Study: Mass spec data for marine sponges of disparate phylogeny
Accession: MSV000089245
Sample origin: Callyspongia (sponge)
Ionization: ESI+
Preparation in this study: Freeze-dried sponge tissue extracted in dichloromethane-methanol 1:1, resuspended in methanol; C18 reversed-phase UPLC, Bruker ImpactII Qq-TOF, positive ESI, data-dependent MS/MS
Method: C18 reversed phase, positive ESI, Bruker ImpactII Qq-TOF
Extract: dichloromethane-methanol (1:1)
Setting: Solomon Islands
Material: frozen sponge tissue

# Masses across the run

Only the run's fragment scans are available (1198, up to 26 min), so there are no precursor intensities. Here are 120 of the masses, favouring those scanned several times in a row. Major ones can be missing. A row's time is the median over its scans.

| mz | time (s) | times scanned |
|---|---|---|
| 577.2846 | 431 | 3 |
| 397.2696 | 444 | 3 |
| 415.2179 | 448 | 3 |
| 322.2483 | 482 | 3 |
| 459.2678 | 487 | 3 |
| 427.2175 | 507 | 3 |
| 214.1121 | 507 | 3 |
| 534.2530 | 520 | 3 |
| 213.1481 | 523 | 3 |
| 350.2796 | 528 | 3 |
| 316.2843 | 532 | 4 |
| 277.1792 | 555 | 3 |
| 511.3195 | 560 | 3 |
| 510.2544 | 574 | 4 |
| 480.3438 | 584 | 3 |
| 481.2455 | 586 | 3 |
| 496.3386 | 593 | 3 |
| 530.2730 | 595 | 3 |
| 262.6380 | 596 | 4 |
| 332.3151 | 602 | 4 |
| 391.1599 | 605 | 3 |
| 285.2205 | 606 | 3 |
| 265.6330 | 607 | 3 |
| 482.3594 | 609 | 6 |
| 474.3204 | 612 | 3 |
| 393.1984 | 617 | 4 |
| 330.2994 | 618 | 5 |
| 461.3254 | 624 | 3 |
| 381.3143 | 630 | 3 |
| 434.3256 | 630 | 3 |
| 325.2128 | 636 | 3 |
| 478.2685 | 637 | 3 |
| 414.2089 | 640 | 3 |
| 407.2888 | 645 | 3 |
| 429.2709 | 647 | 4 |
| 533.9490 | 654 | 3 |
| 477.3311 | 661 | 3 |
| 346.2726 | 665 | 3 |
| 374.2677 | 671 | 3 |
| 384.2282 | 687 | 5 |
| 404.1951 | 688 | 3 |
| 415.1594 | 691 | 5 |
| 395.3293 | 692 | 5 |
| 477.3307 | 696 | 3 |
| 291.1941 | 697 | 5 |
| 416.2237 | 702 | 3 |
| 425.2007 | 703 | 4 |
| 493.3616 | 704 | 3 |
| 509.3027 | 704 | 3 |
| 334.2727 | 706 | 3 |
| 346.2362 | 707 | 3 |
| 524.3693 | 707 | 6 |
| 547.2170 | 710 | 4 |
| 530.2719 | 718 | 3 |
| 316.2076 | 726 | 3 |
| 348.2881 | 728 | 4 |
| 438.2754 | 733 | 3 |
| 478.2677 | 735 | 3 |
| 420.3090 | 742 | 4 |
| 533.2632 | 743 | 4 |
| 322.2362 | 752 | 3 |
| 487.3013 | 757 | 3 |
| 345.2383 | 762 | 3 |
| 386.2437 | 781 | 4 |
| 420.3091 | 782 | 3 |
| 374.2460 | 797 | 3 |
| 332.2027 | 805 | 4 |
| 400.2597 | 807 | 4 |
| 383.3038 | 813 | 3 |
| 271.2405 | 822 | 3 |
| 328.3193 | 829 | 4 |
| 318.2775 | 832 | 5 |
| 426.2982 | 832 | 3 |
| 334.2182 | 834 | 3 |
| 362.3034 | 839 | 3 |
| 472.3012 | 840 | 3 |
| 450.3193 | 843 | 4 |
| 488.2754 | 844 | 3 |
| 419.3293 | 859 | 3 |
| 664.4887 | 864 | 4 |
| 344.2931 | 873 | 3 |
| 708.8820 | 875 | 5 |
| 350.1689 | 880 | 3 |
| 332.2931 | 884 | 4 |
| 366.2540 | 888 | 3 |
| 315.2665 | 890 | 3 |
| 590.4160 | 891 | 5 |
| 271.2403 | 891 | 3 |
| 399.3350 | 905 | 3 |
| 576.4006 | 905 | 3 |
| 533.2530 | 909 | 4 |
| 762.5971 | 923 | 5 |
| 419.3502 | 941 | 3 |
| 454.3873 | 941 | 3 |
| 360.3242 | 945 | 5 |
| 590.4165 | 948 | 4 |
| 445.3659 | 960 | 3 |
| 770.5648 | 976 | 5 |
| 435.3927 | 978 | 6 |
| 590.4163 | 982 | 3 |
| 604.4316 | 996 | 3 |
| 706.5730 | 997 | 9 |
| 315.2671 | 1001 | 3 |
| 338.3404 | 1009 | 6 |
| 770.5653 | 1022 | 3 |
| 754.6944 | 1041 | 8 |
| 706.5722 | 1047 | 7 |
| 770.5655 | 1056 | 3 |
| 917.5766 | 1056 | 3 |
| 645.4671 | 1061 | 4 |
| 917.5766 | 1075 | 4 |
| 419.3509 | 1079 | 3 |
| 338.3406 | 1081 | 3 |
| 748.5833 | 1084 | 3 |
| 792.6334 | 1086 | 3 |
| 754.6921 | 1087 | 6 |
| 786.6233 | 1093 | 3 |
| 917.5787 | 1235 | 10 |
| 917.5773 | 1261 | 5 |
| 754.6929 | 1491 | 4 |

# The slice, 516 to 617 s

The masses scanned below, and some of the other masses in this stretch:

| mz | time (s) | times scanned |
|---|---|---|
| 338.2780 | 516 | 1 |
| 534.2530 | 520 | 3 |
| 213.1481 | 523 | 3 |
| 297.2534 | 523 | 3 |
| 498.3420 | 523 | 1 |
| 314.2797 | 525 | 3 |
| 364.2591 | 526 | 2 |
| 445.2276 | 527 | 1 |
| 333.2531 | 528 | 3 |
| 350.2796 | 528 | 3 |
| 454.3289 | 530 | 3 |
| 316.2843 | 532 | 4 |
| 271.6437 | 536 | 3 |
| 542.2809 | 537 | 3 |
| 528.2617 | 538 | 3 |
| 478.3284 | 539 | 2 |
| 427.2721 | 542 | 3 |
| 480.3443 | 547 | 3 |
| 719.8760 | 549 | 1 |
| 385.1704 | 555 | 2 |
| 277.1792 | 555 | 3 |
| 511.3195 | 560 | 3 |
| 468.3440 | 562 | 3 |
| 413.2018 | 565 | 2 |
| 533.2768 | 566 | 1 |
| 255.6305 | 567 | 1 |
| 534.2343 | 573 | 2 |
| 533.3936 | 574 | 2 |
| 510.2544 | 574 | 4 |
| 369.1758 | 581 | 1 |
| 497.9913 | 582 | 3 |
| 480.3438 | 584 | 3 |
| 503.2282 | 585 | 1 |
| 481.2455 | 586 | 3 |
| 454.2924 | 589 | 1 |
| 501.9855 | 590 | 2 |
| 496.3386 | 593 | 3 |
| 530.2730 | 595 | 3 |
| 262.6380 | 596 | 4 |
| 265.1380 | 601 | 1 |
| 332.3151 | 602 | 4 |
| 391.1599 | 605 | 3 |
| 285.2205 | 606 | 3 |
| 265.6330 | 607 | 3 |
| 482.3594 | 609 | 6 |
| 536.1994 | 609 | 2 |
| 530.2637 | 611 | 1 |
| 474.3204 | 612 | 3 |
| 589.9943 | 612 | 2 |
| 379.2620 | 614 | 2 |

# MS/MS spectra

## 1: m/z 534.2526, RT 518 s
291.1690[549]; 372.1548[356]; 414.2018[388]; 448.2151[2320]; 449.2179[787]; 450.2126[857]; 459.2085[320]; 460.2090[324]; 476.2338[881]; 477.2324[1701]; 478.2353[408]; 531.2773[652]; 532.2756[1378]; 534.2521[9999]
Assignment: Tentative composition C24H40NO12+. This ion alone may not settle the call. Confidence 0.56.
Assigned peaks:
- m/z 372.1548 C21H24O6+•
- m/z 448.2151 C20H34NO10+ (C4H6O2 lost)
- m/z 450.2126 C23H32NO8+
- m/z 459.2085 C21H33NO10+•
- m/z 477.2324 C22H37O11+ (C2H3NO lost)
- m/z 534.2521 precursor

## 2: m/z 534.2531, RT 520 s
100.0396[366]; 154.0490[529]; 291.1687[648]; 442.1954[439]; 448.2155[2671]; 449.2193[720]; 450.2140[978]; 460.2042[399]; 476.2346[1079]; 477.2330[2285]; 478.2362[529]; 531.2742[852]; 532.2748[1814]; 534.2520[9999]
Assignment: Tentative composition C24H40NO12+. This ion alone may not settle the call.

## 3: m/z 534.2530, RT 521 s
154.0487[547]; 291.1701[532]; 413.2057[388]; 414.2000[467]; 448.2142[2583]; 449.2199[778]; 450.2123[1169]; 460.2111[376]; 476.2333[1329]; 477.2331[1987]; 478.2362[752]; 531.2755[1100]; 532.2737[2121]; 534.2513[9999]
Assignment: Tentative composition C24H40NO12+. This ion alone may not settle the call.

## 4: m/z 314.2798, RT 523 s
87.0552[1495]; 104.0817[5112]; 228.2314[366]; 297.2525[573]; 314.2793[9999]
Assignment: Tentative composition C17H36N3O2+. Confidence 0.70.
Assigned peaks:
- m/z 87.0552 C3H7N2O+
- m/z 104.0817 C3H10N3O+
- m/z 228.2314 C14H30NO+ (C3H6N2O lost)
- m/z 297.2525 C17H33N2O2+ (NH3 lost)
- m/z 314.2793 precursor

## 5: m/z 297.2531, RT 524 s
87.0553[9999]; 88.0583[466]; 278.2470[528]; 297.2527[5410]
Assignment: Tentative composition C17H33N2O2+. This ion alone may not settle the call. Confidence 0.58.
Assigned peaks:
- m/z 87.0553 C3H7N2O+
- m/z 297.2527 precursor

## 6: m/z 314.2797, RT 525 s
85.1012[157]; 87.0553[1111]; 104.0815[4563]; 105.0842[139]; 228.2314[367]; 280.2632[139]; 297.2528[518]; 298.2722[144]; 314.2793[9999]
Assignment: Tentative composition C17H36N3O2+. Confidence 0.70.
Assigned peaks:
- m/z 87.0553 C3H7N2O+
- m/z 104.0815 C3H10N3O+
- m/z 228.2314 C14H30NO+ (C3H6N2O lost)
- m/z 297.2528 C17H33N2O2+ (NH3 lost)
- m/z 314.2793 precursor

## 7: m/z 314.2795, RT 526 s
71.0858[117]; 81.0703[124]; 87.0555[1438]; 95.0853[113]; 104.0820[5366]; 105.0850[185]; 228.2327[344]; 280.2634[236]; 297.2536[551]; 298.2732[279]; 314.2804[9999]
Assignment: Tentative composition C17H36N3O2+. Confidence 0.70.
Assigned peaks:
- m/z 87.0555 C3H7N2O+
- m/z 104.0820 C3H10N3O+
- m/z 228.2327 C14H30NO+ (C3H6N2O lost)
- m/z 297.2536 C17H33N2O2+ (NH3 lost)
- m/z 314.2804 precursor

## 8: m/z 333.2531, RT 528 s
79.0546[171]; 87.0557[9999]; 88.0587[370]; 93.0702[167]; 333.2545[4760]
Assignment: Tentative composition C20H33N2O2+. This ion alone may not settle the call. Confidence 0.75.
Assigned peaks:
- m/z 87.0557 C3H7N2O+
- m/z 333.2545 precursor

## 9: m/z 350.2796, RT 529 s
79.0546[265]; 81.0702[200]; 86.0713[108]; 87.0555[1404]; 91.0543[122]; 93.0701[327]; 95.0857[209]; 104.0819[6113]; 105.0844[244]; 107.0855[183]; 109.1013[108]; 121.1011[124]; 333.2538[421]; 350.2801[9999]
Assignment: Ion C20H36N3O2+, likely [M+H]+ of C20H35N3O2; structure open. Confidence 0.93.
Assigned peaks:
- m/z 79.0546 C6H7+
- m/z 87.0555 C3H7N2O+
- m/z 93.0701 C7H9+
- m/z 104.0819 C3H10N3O+
- m/z 333.2538 C20H33N2O2+ (NH3 lost)
- m/z 350.2801 precursor

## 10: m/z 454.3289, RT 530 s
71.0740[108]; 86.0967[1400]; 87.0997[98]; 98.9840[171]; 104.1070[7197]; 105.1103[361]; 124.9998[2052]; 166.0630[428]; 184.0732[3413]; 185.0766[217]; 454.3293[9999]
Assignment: Probably LPC O-14:0, C22H48NO6P, as [M+H]+. Confidence 0.80.
Assigned peaks:
- m/z 86.0967 C5H12N+
- m/z 104.1070 C5H14NO+
- m/z 124.9998 C2H6O4P+
- m/z 166.0630 C5H13NO3P+
- m/z 184.0732 C5H15NO4P+
- m/z 454.3293 precursor

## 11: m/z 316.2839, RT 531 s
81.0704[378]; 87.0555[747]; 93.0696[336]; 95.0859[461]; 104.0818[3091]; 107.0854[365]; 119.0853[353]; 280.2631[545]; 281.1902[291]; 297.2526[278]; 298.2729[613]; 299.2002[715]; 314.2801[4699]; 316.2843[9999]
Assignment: Tentative composition C18H38NO3+. This spectrum alone may not be enough to confirm it.

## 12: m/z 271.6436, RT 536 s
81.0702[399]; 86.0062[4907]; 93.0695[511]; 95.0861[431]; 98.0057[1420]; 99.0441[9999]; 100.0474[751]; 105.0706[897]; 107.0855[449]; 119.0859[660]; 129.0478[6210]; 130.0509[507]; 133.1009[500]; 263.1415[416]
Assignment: No confident match or formula.

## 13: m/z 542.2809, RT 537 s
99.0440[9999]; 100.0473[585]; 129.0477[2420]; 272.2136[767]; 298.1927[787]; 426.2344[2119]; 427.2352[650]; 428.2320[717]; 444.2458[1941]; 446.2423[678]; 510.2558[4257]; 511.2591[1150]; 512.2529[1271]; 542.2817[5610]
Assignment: Mass differences fit CH4O to 510.2558. Fragments with one fitting formula: 99.0440 C5H7O2+.

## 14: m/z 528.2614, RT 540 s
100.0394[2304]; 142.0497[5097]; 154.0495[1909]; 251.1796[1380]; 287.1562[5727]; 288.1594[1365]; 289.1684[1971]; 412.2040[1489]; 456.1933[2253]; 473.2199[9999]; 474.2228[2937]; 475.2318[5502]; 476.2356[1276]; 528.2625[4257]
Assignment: Fragments with one fitting formula: 142.0497 C6H8NO3+, 100.0394 C4H6NO2+.

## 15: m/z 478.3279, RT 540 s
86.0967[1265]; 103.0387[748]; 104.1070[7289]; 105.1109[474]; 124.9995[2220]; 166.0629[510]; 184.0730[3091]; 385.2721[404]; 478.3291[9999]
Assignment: Probably LPC O-16:2, C24H48NO6P, as [M+H]+. Confidence 0.78.
Assigned peaks:
- m/z 86.0967 C5H12N+
- m/z 103.0387 C4H7O3+
- m/z 104.1070 C5H14NO+
- m/z 124.9995 C2H6O4P+
- m/z 166.0629 C5H13NO3P+
- m/z 184.0730 C5H15NO4P+
- m/z 478.3291 precursor

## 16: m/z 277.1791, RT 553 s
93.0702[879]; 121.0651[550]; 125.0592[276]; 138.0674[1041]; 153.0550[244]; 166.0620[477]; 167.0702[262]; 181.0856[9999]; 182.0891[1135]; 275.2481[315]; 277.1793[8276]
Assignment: Tentative composition C17H25O3+. Confidence 0.65.
Assigned peaks:
- m/z 93.0702 C7H9+
- m/z 121.0651 C8H9O+
- m/z 138.0674 C8H10O2+•
- m/z 181.0856 C10H13O3+ (C7H12 lost)
- m/z 277.1793 precursor

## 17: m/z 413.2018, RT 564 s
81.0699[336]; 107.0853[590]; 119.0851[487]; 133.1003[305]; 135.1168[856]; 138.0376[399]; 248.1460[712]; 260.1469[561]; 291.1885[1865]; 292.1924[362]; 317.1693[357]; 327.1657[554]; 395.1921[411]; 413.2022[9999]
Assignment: Formula only (level 4): C24H29FN2OS, [M+H]+.
Assigned peaks:
- m/z 81.0699 C6H9+
- m/z 119.0851 C9H11+
- m/z 133.1003 C10H13+
- m/z 317.1693 C23H22F+
- m/z 327.1657 C20H25NOS+•
- m/z 395.1921 C24H28FN2S+ (H2O lost)
- m/z 413.2022 precursor

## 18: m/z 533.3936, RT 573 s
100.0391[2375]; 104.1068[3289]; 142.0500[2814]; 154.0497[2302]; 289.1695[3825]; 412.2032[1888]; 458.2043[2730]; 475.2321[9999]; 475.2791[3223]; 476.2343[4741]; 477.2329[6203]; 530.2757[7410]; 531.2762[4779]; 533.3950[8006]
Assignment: Fragments with one fitting formula: 154.0497 C7H8NO3+, 142.0500 C6H8NO3+, 104.1068 C5H14NO+, 100.0391 C4H6NO2+. Often a marker: 104.1068 (choline); isomers are possible.

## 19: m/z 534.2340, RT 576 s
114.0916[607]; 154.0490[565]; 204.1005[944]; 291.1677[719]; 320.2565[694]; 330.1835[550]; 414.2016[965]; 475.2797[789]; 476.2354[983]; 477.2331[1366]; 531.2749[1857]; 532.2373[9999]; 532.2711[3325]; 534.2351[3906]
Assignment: Fragments with one fitting formula: 114.0916 C6H12NO+.

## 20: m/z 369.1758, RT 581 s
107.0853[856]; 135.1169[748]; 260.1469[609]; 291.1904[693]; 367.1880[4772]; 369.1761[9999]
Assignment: Fragments with one fitting formula: 135.1169 C10H15+, 107.0853 C8H11+.

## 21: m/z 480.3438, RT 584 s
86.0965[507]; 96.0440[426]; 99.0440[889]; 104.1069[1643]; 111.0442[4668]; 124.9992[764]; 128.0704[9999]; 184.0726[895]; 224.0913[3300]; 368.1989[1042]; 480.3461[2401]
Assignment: Ion C24H51NO6P+, likely [M+H]+ of C24H50NO6P; structure open. Confidence 0.83. Likely class: Glycerophospholipids. A better scan would help confirm this.
Assigned peaks:
- m/z 86.0965 C5H12N+
- m/z 96.0440 C5H6NO+
- m/z 99.0440 C5H7O2+
- m/z 104.1069 C5H14NO+
- m/z 111.0442 C6H7O2+
- m/z 124.9992 C2H6O4P+
- m/z 128.0704 C6H10NO2+
- m/z 184.0726 C5H15NO4P+
- m/z 480.3461 precursor

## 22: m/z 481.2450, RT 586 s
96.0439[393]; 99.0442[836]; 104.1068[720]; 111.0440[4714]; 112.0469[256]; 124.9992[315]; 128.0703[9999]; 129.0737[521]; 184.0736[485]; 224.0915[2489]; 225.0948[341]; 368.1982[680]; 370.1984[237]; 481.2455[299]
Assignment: Fragments with one fitting formula: 111.0440 C6H7O2+, 104.1068 C5H14NO+, 99.0442 C5H7O2+.

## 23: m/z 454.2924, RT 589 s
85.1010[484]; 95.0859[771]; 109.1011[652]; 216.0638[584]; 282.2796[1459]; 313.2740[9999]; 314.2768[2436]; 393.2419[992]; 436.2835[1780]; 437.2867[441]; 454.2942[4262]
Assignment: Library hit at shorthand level: LPE 16:0 | C21H44NO7P | [M+H]+.
Assigned peaks:
- m/z 282.2796 C18H36NO+
- m/z 313.2740 C19H37O3+
- m/z 436.2835 C21H43NO6P+ (H2O lost)
- m/z 454.2942 precursor

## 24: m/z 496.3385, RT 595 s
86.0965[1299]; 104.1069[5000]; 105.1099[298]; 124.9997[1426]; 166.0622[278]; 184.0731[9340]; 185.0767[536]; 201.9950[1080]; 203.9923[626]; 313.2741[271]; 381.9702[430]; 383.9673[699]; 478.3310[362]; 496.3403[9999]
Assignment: Fragments are those of a lysophosphatidylcholine. Mass fits LPC 16:0, C24H50NO7P, as [M+H]+.
Assigned peaks:
- m/z 86.0965 C5H12N+
- m/z 104.1069 C5H14NO+
- m/z 124.9997 C2H6O4P+
- m/z 184.0731 C5H15NO4P+
- m/z 496.3403 precursor

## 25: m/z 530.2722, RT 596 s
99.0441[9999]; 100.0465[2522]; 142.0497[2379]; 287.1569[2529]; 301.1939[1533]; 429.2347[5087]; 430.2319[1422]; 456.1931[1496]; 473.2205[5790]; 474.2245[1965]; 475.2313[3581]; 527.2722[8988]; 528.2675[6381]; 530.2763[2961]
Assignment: Fragments with one fitting formula: 142.0497 C6H8NO3+, 99.0441 C5H7O2+.

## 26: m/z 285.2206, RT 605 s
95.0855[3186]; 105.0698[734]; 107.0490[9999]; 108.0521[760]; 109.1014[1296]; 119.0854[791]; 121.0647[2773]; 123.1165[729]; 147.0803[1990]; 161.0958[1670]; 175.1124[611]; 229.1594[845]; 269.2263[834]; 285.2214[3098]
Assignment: Composition C20H29O+; not identified further. Confidence 1.00.
Assigned peaks:
- m/z 95.0855 C7H11+
- m/z 105.0698 C8H9+
- m/z 107.0490 C7H7O+
- m/z 109.1014 C8H13+
- m/z 119.0854 C9H11+
- m/z 121.0647 C8H9O+
- m/z 123.1165 C9H15+
- m/z 147.0803 C10H11O+
- m/z 161.0958 C11H13O+
- m/z 285.2214 precursor

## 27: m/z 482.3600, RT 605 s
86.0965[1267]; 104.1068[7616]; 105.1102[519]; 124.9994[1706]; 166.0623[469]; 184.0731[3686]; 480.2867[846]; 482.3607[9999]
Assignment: [M+H]+ of LPC O-16:0, C24H52NO6P. Confidence 0.91.
Assigned peaks:
- m/z 86.0965 C5H12N+
- m/z 104.1068 C5H14NO+
- m/z 124.9994 C2H6O4P+
- m/z 166.0623 C5H13NO3P+
- m/z 184.0731 C5H15NO4P+
- m/z 482.3607 precursor

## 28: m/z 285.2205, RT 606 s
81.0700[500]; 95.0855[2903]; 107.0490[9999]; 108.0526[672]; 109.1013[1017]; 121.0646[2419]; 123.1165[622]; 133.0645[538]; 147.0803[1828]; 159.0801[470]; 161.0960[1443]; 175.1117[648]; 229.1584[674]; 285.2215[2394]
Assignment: Composition C20H29O+; not identified further. Confidence 1.00.
Assigned peaks:
- m/z 81.0700 C6H9+
- m/z 95.0855 C7H11+
- m/z 107.0490 C7H7O+
- m/z 109.1013 C8H13+
- m/z 121.0646 C8H9O+
- m/z 123.1165 C9H15+
- m/z 133.0645 C9H9O+
- m/z 147.0803 C10H11O+
- m/z 159.0801 C11H11O+
- m/z 161.0960 C11H13O+
- m/z 175.1117 C12H15O+
- m/z 229.1584 C16H21O+ (C4H8 lost)
- m/z 285.2215 precursor

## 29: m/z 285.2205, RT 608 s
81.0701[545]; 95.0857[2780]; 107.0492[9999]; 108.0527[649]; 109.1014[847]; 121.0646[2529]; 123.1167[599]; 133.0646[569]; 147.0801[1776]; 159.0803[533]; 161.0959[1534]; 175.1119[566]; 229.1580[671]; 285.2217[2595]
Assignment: Composition C20H29O+; not identified further. Confidence 1.00.
Assigned peaks:
- m/z 81.0701 C6H9+
- m/z 95.0857 C7H11+
- m/z 107.0492 C7H7O+
- m/z 109.1014 C8H13+
- m/z 121.0646 C8H9O+
- m/z 123.1167 C9H15+
- m/z 133.0646 C9H9O+
- m/z 147.0801 C10H11O+
- m/z 159.0803 C11H11O+
- m/z 161.0959 C11H13O+
- m/z 175.1119 C12H15O+
- m/z 229.1580 C16H21O+ (C4H8 lost)
- m/z 285.2217 precursor

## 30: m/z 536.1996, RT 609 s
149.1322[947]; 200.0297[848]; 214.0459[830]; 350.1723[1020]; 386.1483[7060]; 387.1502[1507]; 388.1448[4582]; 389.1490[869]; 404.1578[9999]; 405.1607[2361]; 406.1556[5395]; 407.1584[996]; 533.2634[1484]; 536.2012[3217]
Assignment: Mass differences fit C5H8O4 to 404.1578. Fragments with one fitting formula: 149.1322 C11H17+.

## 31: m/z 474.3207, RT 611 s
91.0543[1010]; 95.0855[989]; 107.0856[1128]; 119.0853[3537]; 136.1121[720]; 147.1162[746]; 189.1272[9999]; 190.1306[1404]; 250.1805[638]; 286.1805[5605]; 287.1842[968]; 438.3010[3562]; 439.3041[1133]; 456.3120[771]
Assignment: Composition C28H44NO5+; not identified further. Confidence 0.95.
Assigned peaks:
- m/z 91.0543 C7H7+
- m/z 95.0855 C7H11+
- m/z 107.0856 C8H11+
- m/z 119.0853 C9H11+
- m/z 136.1121 C9H14N+
- m/z 147.1162 C11H15+
- m/z 189.1272 C13H17O+
- m/z 250.1805 C15H24NO2+
- m/z 286.1805 C18H24NO2+
- m/z 438.3010 C28H40NO3+ (2 H2O lost)
- m/z 456.3120 C28H42NO4+ (H2O lost)

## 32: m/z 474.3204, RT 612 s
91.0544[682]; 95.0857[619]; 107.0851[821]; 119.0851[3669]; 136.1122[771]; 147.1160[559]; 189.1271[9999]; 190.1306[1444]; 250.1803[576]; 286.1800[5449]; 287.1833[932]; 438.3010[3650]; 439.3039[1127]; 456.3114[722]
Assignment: Composition C28H44NO5+; not identified further. Confidence 0.95.
Assigned peaks:
- m/z 91.0544 C7H7+
- m/z 95.0857 C7H11+
- m/z 107.0851 C8H11+
- m/z 119.0851 C9H11+
- m/z 136.1122 C9H14N+
- m/z 147.1160 C11H15+
- m/z 189.1271 C13H17O+
- m/z 250.1803 C15H24NO2+
- m/z 286.1800 C18H24NO2+
- m/z 438.3010 C28H40NO3+ (2 H2O lost)
- m/z 456.3114 C28H42NO4+ (H2O lost)

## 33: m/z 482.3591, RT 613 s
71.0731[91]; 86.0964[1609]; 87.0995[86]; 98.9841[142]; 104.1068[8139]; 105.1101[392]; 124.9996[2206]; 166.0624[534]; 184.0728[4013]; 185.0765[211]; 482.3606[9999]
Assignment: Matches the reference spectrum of LPC O-16:0: C24H52NO6P, ion [M+H]+. Branching and the place of the chain on the backbone are not determined.
Assigned peaks:
- m/z 86.0964 C5H12N+
- m/z 98.9841 H4O4P+
- m/z 104.1068 C5H14NO+
- m/z 124.9996 C2H6O4P+
- m/z 166.0624 C5H13NO3P+
- m/z 184.0728 C5H15NO4P+
- m/z 482.3606 precursor

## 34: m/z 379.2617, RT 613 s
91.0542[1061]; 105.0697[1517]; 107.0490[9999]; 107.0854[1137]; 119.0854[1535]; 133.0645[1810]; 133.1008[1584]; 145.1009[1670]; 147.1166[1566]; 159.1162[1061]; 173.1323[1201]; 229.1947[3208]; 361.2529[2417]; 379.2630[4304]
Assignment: Tentative composition C26H35O2+. Confidence 0.54.
Assigned peaks:
- m/z 91.0542 C7H7+
- m/z 105.0697 C8H9+
- m/z 107.0490 C7H7O+
- m/z 107.0854 C8H11+
- m/z 119.0854 C9H11+
- m/z 133.0645 C9H9O+
- m/z 133.1008 C10H13+
- m/z 145.1009 C11H13+
- m/z 147.1166 C11H15+
- m/z 159.1162 C12H15+
- m/z 173.1323 C13H17+
- m/z 229.1947 C17H25+
- m/z 361.2529 C26H33O+ (H2O lost)
- m/z 379.2630 precursor

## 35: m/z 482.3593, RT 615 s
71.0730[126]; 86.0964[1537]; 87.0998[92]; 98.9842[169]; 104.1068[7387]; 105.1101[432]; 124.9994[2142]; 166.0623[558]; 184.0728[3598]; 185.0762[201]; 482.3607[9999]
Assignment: Lipid LPC O-16:0 (C24H52NO6P, [M+H]+), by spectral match. The spectrum gives chain length, not branching or attachment site.
Assigned peaks:
- m/z 86.0964 C5H12N+
- m/z 98.9842 H4O4P+
- m/z 104.1068 C5H14NO+
- m/z 124.9994 C2H6O4P+
- m/z 166.0623 C5H13NO3P+
- m/z 184.0728 C5H15NO4P+
- m/z 482.3607 precursor

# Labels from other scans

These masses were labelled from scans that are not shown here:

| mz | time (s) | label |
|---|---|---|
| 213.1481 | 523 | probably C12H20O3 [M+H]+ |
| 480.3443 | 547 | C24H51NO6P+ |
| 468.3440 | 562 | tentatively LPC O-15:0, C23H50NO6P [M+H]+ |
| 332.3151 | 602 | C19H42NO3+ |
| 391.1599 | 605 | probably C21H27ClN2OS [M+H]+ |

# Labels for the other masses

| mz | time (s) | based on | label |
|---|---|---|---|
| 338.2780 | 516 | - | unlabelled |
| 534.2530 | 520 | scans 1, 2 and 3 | tentatively C24H40NO12+ |
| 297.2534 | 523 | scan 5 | tentatively C17H33N2O2+ |
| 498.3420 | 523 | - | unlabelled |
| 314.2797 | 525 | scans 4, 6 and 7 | tentatively C17H36N3O2+ |
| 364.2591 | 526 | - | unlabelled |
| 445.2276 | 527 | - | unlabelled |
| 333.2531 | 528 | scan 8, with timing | probably [M+H-NH3]+ of the molecule that gives 350.2796 (C20H35N3O2) |
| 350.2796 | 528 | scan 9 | probably C20H35N3O2 [M+H]+ |
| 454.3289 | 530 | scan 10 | likely LPC O-14:0, C22H48NO6P [M+H]+ |
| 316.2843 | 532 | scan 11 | tentatively C18H38NO3+ |
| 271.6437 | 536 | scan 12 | unlabelled |
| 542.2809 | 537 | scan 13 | unlabelled |
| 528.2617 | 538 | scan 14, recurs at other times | unlabelled (perhaps background, or a peak's tail) |
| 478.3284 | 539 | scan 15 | likely LPC O-16:2, C24H48NO6P [M+H]+ |
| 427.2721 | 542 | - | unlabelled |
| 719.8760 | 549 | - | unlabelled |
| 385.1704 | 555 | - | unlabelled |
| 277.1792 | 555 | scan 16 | tentatively C17H25O3+ |
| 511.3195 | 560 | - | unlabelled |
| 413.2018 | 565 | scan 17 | probably C24H29FN2OS [M+H]+ |
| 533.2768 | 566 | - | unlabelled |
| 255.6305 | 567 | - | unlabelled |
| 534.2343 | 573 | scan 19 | unlabelled |
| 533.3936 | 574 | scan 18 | unlabelled |
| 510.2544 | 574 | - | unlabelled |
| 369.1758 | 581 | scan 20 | unlabelled |
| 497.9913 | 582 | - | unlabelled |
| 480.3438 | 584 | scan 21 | probably C24H50NO6P [M+H]+ |
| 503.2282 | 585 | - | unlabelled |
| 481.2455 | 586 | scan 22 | unlabelled |
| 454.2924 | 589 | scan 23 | putatively LPE 16:0, C21H44NO7P [M+H]+ |
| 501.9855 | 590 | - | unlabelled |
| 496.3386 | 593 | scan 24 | LPC 16:0, C24H50NO7P [M+H]+ |
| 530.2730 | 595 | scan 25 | unlabelled |
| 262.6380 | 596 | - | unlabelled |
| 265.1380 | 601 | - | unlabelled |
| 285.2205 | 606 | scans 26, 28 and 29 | C20H29O+ |
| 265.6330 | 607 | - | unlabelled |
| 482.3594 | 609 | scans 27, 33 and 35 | LPC O-16:0, C24H52NO6P [M+H]+ |
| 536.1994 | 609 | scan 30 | unlabelled |
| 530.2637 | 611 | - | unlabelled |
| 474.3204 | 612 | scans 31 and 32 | C28H44NO5+ |
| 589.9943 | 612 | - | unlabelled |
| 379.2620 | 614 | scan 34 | tentatively C26H35O2+ |

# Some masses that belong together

- At 528 s, 2 masses probably come from one molecule, C20H35N3O2: 350.2796 [M+H]+ and 333.2531 [M+H-NH3]+.